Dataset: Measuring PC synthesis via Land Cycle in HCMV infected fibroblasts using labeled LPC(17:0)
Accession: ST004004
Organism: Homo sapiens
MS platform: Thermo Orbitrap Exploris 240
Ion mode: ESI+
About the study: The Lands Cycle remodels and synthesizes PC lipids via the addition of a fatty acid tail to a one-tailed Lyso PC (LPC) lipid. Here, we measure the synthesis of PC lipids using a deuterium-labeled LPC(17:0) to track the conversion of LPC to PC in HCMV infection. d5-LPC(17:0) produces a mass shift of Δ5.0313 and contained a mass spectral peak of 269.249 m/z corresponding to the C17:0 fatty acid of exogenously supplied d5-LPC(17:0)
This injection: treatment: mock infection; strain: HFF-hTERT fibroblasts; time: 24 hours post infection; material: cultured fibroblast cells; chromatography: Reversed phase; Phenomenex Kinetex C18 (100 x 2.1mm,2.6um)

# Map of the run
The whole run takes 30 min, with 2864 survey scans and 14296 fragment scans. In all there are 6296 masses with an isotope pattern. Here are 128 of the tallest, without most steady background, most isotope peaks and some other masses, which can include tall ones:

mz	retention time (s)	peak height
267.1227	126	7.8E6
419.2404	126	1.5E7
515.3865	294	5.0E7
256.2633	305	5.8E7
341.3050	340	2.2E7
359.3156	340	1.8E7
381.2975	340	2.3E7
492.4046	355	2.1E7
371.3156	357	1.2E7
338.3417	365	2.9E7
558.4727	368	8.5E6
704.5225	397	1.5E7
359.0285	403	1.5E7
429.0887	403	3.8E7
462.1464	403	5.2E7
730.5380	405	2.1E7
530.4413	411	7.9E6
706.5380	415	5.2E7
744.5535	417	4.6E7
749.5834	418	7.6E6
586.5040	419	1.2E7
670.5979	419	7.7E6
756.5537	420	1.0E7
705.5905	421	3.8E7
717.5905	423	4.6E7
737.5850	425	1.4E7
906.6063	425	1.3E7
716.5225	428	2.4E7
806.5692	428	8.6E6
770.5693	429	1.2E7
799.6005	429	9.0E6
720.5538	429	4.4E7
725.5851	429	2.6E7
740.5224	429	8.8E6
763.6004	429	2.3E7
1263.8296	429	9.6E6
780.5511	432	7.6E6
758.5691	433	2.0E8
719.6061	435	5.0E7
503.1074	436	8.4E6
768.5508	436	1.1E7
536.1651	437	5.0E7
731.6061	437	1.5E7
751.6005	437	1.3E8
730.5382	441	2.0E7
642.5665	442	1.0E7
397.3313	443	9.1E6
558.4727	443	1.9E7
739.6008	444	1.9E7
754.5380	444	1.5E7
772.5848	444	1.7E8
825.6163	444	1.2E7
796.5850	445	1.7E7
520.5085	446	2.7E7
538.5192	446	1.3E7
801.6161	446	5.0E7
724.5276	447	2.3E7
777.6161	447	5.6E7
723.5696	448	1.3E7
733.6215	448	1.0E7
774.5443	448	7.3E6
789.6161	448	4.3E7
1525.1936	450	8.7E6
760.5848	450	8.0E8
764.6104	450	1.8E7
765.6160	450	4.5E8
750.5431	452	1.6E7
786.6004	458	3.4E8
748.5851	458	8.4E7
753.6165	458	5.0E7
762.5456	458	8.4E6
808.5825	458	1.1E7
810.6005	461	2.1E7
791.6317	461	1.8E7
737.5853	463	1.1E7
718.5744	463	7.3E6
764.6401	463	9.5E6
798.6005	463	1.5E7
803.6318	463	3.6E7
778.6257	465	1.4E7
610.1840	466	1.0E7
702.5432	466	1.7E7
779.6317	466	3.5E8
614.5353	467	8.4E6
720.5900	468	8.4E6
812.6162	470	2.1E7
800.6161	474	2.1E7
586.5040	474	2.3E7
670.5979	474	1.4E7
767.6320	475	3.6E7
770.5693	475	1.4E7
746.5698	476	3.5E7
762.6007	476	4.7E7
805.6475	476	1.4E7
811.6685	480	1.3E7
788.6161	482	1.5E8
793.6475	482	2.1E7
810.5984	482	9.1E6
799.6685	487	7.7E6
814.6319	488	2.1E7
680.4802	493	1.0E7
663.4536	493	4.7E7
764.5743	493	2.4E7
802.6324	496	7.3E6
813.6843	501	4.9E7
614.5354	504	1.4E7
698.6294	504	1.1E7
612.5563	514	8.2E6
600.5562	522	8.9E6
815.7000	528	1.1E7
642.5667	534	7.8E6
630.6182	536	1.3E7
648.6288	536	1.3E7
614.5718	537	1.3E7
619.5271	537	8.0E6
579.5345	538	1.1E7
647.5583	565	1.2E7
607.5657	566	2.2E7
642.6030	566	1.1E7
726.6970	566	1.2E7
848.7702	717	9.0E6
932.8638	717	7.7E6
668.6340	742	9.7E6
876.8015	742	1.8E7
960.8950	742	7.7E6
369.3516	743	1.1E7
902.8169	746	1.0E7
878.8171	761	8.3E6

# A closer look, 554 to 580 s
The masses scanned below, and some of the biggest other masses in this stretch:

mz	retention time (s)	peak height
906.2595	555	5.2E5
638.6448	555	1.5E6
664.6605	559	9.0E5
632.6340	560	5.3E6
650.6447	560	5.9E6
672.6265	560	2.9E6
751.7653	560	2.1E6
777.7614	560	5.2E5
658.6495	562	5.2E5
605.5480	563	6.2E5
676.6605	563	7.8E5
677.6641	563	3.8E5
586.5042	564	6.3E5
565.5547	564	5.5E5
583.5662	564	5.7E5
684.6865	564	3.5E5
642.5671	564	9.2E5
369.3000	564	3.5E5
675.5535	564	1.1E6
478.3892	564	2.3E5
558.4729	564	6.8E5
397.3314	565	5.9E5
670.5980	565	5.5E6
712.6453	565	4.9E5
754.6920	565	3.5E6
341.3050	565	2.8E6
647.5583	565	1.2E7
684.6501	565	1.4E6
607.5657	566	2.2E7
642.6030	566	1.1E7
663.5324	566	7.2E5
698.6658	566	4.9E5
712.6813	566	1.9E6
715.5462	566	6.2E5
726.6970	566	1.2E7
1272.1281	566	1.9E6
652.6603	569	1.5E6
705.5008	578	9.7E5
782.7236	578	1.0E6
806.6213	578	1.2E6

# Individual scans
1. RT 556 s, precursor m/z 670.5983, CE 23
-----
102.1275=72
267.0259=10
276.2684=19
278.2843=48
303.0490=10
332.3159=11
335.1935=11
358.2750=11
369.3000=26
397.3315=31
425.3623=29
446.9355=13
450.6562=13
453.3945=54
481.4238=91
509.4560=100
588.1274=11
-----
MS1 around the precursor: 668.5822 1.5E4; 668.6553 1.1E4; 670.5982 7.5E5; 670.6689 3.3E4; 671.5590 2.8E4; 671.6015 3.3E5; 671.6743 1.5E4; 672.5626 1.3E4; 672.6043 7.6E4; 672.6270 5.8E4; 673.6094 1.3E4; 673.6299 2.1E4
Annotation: Ion formula C40H80NO6+; adduct and structure open. Confidence 0.99. Likely class: Glycerolipids.
Fragment ions: m/z 276.2684 C19H34N+; m/z 278.2843 C19H36N+; m/z 332.3159 C19H42NO3+; m/z 369.3000 C22H41O4+; m/z 397.3315 C24H45O4+; m/z 425.3623 C26H49O4+; m/z 453.3945 C28H53O4+; m/z 481.4238 C30H57O4+; m/z 509.4560 C32H61O4+

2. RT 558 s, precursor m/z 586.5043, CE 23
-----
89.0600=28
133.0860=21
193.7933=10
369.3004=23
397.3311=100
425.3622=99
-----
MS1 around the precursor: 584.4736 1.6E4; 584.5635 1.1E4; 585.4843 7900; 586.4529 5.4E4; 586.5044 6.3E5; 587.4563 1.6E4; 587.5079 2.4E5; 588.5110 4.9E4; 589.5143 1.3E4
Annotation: Tentative composition C34H68NO6+.
Fragment ions: m/z 369.3004 C22H41O4+; m/z 397.3311 C24H45O4+; m/z 425.3622 C26H49O4+

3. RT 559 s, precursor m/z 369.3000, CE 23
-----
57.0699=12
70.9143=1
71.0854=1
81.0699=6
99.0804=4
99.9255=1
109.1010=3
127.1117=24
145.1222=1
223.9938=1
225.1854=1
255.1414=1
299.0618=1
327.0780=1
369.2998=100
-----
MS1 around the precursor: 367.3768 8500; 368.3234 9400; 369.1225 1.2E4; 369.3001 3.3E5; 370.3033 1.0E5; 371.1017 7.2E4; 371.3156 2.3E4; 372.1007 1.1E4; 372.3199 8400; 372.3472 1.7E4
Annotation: Ion formula C22H41O4+; adduct and structure open. Confidence 1.00. Likely class: Fatty Acyls.
Fragment ions: m/z 57.0699 C4H9+; m/z 71.0854 C5H11+; m/z 81.0699 C6H9+; m/z 99.0804 C6H11O+; m/z 109.1010 C8H13+; m/z 127.1117 C8H15O+; m/z 145.1222 C8H17O2+; m/z 225.1854 C14H25O2+; m/z 369.2998 precursor

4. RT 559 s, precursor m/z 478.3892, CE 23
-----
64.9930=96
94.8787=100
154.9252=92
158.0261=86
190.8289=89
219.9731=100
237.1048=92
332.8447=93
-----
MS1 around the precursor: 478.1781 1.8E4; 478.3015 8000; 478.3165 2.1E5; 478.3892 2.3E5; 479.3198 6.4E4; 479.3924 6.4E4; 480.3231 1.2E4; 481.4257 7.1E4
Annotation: Tentative composition C29H52NO4+. A better scan would help confirm this. Some main peaks are unassigned, so the spectrum may be mixed. The spectrum may be mixed.

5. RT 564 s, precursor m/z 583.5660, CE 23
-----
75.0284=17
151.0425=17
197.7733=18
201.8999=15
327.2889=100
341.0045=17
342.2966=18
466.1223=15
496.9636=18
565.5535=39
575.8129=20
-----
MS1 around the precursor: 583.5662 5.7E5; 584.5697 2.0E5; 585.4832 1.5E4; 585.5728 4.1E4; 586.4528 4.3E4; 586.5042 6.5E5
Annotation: Tentative composition C37H75O4+. Some main peaks are unassigned, so the spectrum may be mixed.

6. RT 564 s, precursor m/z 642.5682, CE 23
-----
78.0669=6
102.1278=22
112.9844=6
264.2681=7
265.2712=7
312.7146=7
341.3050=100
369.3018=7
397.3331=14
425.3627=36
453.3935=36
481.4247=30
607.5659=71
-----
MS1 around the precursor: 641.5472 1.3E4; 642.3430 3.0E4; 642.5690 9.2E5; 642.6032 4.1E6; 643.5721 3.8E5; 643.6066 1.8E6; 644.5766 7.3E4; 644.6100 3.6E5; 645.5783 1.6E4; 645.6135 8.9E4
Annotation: Ion formula C38H76NO6+; adduct and structure open. Confidence 0.96. Likely class: Glycerolipids.
Fragment ions: m/z 264.2681 C18H34N+; m/z 341.3050 C21H41O3+; m/z 425.3627 C26H49O4+; m/z 453.3935 C28H53O4+; m/z 481.4247 C30H57O4+

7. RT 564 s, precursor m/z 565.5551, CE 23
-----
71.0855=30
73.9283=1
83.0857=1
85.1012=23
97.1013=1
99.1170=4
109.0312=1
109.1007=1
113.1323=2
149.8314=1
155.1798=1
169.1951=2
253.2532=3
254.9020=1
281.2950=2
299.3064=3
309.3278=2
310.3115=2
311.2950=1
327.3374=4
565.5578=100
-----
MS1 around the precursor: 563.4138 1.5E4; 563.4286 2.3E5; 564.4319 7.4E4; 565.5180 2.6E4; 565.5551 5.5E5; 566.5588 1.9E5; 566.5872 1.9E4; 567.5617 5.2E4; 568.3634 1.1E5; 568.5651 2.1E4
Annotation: Tentative composition C37H73O3+. Another ion of the same compound would help confirm this. Confidence 0.72.
Fragment ions: m/z 71.0855 C5H11+; m/z 83.0857 C6H11+; m/z 85.1012 C6H13+; m/z 97.1013 C7H13+; m/z 99.1170 C7H15+; m/z 113.1323 C8H17+; m/z 155.1798 C11H23+; m/z 169.1951 C12H25+; m/z 253.2532 C17H33O+; m/z 565.5578 precursor

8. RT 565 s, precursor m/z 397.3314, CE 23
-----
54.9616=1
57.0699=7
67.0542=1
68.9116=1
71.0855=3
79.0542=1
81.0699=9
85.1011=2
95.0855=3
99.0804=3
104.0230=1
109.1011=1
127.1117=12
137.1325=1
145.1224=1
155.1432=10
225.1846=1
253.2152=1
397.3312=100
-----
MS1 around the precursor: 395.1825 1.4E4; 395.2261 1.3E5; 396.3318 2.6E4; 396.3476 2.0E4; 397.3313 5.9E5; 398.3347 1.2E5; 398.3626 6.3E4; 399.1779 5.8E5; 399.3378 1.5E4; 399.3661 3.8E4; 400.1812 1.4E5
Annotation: Ion formula C24H45O4+; adduct and structure open. Confidence 0.99. Likely class: Fatty Acyls.
Fragment ions: m/z 57.0699 C4H9+; m/z 67.0542 C5H7+; m/z 71.0855 C5H11+; m/z 79.0542 C6H7+; m/z 81.0699 C6H9+; m/z 85.1011 C6H13+; m/z 95.0855 C7H11+; m/z 99.0804 C6H11O+; m/z 109.1011 C8H13+; m/z 127.1117 C8H15O+; m/z 137.1325 C10H17+; m/z 145.1224 C8H17O2+; m/z 155.1432 C10H19O+; m/z 225.1846 C14H25O2+; m/z 253.2152 C16H29O2+; m/z 397.3312 precursor

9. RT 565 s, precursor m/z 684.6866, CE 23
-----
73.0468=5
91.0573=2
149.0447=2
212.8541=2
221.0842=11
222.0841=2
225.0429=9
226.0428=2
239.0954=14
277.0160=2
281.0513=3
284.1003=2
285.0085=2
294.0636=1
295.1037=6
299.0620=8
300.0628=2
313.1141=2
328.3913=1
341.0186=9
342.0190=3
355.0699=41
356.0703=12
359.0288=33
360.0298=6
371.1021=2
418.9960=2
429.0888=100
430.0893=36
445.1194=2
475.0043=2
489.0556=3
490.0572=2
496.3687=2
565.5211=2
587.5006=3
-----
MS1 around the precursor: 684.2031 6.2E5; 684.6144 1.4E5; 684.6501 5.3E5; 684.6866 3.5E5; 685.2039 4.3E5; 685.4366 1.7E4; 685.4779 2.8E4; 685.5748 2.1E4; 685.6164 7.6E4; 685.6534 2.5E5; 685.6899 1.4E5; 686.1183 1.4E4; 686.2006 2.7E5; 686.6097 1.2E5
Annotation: Likely siloxane background ion. Confidence 0.95. The spectrum may be mixed.

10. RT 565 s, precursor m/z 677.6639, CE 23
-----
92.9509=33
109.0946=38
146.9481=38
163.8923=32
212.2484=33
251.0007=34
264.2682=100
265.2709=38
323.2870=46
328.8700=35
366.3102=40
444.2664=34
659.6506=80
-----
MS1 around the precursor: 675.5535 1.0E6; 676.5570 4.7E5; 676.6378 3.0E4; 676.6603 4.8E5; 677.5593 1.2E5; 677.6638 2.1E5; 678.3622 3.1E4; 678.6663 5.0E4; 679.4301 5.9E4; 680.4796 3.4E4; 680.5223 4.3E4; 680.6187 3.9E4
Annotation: Ion formula C44H86NO3+; adduct and structure open. What was isolated is the M+1 isotope of that ion.

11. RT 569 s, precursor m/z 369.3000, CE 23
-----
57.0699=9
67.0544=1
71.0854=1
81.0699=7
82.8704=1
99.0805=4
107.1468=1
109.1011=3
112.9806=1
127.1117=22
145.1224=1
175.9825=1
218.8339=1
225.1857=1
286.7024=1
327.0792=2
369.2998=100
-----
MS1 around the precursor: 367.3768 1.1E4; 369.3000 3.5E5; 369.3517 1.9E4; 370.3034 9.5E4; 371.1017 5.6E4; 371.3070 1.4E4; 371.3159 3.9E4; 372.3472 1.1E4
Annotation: Ion formula C22H41O4+; adduct and structure open. Confidence 1.00. Likely class: Fatty Acyls.
Fragment ions: m/z 57.0699 C4H9+; m/z 67.0544 C5H7+; m/z 71.0854 C5H11+; m/z 81.0699 C6H9+; m/z 99.0805 C6H11O+; m/z 109.1011 C8H13+; m/z 127.1117 C8H15O+; m/z 145.1224 C8H17O2+; m/z 225.1857 C14H25O2+; m/z 369.2998 precursor

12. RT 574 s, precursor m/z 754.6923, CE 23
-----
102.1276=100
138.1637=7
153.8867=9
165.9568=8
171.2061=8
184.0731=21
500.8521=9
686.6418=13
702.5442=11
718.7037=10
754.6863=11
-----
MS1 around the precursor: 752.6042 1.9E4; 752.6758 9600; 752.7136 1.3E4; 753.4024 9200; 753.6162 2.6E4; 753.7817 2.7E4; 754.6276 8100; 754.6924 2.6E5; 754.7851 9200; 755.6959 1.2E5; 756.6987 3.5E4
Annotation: Tentative composition C46H92NO6+. A better scan would help confirm this. Confidence 0.86.

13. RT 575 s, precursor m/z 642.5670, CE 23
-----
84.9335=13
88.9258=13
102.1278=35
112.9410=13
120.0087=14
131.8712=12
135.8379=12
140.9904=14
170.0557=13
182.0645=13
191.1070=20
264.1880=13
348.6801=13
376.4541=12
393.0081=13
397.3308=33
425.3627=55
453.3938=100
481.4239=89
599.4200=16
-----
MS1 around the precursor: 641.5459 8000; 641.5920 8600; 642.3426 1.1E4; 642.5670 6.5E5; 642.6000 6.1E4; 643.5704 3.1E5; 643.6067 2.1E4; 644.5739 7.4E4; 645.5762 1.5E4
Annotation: Ion formula C38H76NO6+; adduct and structure open. Confidence 1.00. Likely class: Glycerolipids.
Fragment ions: m/z 191.1070 C12H15O2+; m/z 264.1880 C20H24+•; m/z 397.3308 C24H45O4+; m/z 425.3627 C26H49O4+; m/z 453.3938 C28H53O4+; m/z 481.4239 C30H57O4+

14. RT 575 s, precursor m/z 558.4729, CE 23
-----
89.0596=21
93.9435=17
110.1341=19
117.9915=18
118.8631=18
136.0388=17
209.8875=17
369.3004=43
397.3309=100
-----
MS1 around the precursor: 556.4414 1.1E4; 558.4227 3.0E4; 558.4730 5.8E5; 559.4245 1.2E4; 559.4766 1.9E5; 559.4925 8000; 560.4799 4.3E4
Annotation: Tentative composition C32H64NO6+.
Fragment ions: m/z 369.3004 C22H41O4+; m/z 397.3309 C24H45O4+

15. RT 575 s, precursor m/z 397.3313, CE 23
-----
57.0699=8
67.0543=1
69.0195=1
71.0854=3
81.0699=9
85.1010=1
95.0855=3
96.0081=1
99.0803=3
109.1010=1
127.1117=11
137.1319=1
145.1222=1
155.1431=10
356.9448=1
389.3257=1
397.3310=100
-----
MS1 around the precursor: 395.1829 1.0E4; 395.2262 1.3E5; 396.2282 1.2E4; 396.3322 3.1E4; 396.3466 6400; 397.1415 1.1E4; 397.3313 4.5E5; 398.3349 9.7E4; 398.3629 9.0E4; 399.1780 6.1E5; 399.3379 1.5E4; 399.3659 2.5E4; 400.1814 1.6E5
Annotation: Ion formula C24H45O4+; adduct and structure open. Confidence 0.99. Likely class: Fatty Acyls. May be an in-source fragment.
Fragment ions: m/z 57.0699 C4H9+; m/z 67.0543 C5H7+; m/z 71.0854 C5H11+; m/z 81.0699 C6H9+; m/z 85.1010 C6H13+; m/z 95.0855 C7H11+; m/z 99.0803 C6H11O+; m/z 109.1010 C8H13+; m/z 127.1117 C8H15O+; m/z 137.1319 C10H17+; m/z 145.1222 C8H17O2+; m/z 155.1431 C10H19O+; m/z 397.3310 precursor

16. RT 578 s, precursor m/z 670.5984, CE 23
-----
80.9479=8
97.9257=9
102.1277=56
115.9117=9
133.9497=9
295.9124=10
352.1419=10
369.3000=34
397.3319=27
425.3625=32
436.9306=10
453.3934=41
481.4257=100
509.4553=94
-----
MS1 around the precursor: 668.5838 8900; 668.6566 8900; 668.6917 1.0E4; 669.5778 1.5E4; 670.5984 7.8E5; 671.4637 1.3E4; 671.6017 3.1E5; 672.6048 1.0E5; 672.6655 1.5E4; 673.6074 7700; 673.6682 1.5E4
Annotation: Ion formula C40H80NO6+; adduct and structure open. Confidence 0.99. Likely class: Glycerolipids.
Fragment ions: m/z 369.3000 C22H41O4+; m/z 397.3319 C24H45O4+; m/z 425.3625 C26H49O4+; m/z 453.3934 C28H53O4+; m/z 481.4257 C30H57O4+; m/z 509.4553 C32H61O4+

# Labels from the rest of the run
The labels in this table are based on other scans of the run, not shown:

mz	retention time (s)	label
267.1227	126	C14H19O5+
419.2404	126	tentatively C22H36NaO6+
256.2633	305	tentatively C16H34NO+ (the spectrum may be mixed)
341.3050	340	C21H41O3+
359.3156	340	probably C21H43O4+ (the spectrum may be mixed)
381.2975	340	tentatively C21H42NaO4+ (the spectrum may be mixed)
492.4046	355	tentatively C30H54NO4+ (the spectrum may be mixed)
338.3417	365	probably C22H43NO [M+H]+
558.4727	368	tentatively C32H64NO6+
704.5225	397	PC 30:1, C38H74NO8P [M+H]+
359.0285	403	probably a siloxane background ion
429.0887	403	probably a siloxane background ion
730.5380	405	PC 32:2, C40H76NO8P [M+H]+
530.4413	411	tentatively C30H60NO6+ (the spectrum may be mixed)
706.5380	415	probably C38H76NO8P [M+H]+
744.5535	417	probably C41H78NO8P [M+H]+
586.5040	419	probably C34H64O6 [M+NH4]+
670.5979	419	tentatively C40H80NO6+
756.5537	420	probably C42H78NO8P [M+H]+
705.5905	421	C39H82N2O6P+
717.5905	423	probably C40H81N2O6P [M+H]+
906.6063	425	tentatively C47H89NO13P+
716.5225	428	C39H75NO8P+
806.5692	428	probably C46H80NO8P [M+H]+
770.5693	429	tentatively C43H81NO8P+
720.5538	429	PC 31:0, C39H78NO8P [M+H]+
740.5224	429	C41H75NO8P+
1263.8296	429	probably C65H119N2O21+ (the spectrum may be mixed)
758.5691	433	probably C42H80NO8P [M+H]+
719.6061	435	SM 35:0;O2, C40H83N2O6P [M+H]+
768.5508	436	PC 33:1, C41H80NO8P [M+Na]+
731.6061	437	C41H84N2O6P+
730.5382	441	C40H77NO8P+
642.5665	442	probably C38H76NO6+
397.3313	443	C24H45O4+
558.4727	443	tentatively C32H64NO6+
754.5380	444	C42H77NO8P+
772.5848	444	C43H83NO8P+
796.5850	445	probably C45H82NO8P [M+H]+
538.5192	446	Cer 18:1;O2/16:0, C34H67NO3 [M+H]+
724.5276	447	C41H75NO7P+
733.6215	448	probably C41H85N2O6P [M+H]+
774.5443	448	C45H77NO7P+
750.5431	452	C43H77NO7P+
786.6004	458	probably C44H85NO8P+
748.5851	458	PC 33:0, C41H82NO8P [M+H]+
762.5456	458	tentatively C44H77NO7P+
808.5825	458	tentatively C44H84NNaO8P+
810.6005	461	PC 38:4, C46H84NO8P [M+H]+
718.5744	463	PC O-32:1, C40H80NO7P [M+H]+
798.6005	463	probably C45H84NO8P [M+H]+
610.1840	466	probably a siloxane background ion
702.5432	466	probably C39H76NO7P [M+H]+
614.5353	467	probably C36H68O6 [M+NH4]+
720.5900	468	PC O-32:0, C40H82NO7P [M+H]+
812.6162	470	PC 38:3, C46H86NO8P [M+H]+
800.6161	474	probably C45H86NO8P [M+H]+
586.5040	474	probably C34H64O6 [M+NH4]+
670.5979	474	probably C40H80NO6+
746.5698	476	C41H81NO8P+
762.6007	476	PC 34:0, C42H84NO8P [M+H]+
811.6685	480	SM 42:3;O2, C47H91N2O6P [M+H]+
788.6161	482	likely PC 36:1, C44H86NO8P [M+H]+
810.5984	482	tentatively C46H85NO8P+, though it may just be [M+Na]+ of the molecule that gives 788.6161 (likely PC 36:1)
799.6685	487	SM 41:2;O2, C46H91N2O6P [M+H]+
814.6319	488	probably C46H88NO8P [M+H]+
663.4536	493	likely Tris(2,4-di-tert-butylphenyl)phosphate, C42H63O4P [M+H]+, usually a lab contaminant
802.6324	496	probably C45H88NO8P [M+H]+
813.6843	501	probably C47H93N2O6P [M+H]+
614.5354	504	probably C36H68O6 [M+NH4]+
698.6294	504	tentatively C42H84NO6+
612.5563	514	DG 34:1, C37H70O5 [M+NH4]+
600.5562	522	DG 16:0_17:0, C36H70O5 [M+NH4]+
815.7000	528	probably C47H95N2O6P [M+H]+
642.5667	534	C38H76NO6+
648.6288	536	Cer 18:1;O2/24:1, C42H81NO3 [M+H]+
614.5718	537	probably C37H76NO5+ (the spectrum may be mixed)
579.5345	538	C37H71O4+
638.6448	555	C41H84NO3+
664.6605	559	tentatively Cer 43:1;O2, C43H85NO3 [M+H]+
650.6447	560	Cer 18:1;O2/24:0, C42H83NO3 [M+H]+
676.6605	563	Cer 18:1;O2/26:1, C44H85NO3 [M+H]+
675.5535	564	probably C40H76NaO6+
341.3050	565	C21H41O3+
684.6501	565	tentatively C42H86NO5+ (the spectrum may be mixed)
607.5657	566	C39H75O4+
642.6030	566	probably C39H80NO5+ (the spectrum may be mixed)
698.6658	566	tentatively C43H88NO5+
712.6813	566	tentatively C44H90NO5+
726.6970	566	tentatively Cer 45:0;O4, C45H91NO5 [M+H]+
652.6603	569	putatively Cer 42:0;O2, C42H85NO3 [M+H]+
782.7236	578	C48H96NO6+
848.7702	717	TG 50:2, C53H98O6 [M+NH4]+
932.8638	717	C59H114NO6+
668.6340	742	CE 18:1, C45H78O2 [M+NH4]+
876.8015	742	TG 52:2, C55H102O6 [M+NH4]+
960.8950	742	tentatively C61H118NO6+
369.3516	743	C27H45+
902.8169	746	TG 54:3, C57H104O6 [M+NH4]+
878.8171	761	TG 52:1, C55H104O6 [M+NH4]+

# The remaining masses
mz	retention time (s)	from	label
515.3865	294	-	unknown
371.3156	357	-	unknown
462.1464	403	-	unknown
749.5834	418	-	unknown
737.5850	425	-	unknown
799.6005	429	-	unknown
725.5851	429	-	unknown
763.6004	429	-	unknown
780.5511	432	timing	probably [M+Na]+ of the molecule that gives 758.5691 (C42H80NO8P)
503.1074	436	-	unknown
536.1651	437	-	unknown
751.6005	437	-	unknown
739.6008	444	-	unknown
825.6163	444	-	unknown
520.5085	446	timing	probably [M+H-H2O]+ of the molecule that gives 538.5192 (Cer 18:1;O2/16:0)
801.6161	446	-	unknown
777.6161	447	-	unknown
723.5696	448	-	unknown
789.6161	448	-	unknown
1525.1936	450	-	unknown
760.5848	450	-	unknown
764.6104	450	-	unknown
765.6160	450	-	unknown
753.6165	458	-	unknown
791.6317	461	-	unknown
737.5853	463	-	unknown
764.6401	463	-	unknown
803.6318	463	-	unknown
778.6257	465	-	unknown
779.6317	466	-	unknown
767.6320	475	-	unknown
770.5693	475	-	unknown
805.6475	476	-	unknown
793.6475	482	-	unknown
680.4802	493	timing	probably [M+NH4]+ of the molecule that gives 663.4536 (likely Tris(2,4-di-tert-butylphenyl)phosphate), usually a lab contaminant
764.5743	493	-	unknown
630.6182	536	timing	probably [M+H-H2O]+ of the molecule that gives 648.6288 (Cer 18:1;O2/24:1)
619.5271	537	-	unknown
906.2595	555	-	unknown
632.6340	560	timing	probably [M+H-H2O]+ of the molecule that gives 650.6447 (Cer 18:1;O2/24:0)
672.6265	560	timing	probably [M+Na]+ of the molecule that gives 650.6447 (Cer 18:1;O2/24:0)
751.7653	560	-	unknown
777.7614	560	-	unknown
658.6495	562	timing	probably [M+H-H2O]+ of the molecule that gives 676.6605 (Cer 18:1;O2/26:1)
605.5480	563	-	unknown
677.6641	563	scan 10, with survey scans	probably an isotope peak of 676.6605
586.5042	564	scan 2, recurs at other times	tentatively C34H68NO6+ (perhaps background, or a peak's tail)
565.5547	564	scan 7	tentatively C37H73O3+
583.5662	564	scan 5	tentatively C37H75O4+ (the spectrum may be mixed)
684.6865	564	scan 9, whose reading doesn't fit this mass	unknown
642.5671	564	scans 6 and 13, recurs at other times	C38H76NO6+ (perhaps background, or a peak's tail)
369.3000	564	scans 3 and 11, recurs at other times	C22H41O4+ (perhaps background, or a peak's tail)
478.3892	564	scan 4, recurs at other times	tentatively C29H52NO4+ (the spectrum may be mixed) (perhaps background, or a peak's tail)
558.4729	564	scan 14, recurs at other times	tentatively C32H64NO6+ (perhaps background, or a peak's tail)
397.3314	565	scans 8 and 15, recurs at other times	C24H45O4+ (perhaps background, or a peak's tail)
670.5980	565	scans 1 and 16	C40H80NO6+
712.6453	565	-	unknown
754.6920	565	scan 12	tentatively C46H92NO6+
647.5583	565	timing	probably [M+Na]+ of the molecule that gives 642.6030 (C39H76O5)
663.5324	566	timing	probably [M+K]+ of the molecule that gives 642.6030 (C39H76O5)
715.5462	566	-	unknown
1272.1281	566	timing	probably [2M+Na]+ of the molecule that gives 642.6030 (C39H76O5)
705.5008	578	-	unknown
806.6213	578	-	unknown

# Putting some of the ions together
- At 433 s, 2 masses probably come from one molecule, C42H80NO8P: 758.5691 [M+H]+ and 780.5511 [M+Na]+.
- At 446 s, 2 masses probably come from one molecule, Cer 18:1;O2/16:0 (C34H67NO3): 538.5192 [M+H]+ and 520.5085 [M+H-H2O]+.
- At 493 s, 2 masses probably come from one molecule, likely Tris(2,4-di-tert-butylphenyl)phosphate (C42H63O4P), usually a lab contaminant: 663.4536 [M+H]+ and 680.4802 [M+NH4]+.
- At 536 s, 2 masses probably come from one molecule, Cer 18:1;O2/24:1 (C42H81NO3): 648.6288 [M+H]+ and 630.6182 [M+H-H2O]+.
- At 560 s, 3 masses probably come from one molecule, Cer 18:1;O2/24:0 (C42H83NO3): 650.6447 [M+H]+, 672.6265 [M+Na]+ and 632.6340 [M+H-H2O]+.
- At 563 s, 2 masses probably come from one molecule, Cer 18:1;O2/26:1 (C44H85NO3): 676.6605 [M+H]+ and 658.6495 [M+H-H2O]+.
- At 566 s, 4 masses probably come from one molecule, C39H76O5: 642.6030 [M+NH4]+, 647.5583 [M+Na]+, 663.5324 [M+K]+ and 1272.1281 [2M+Na]+.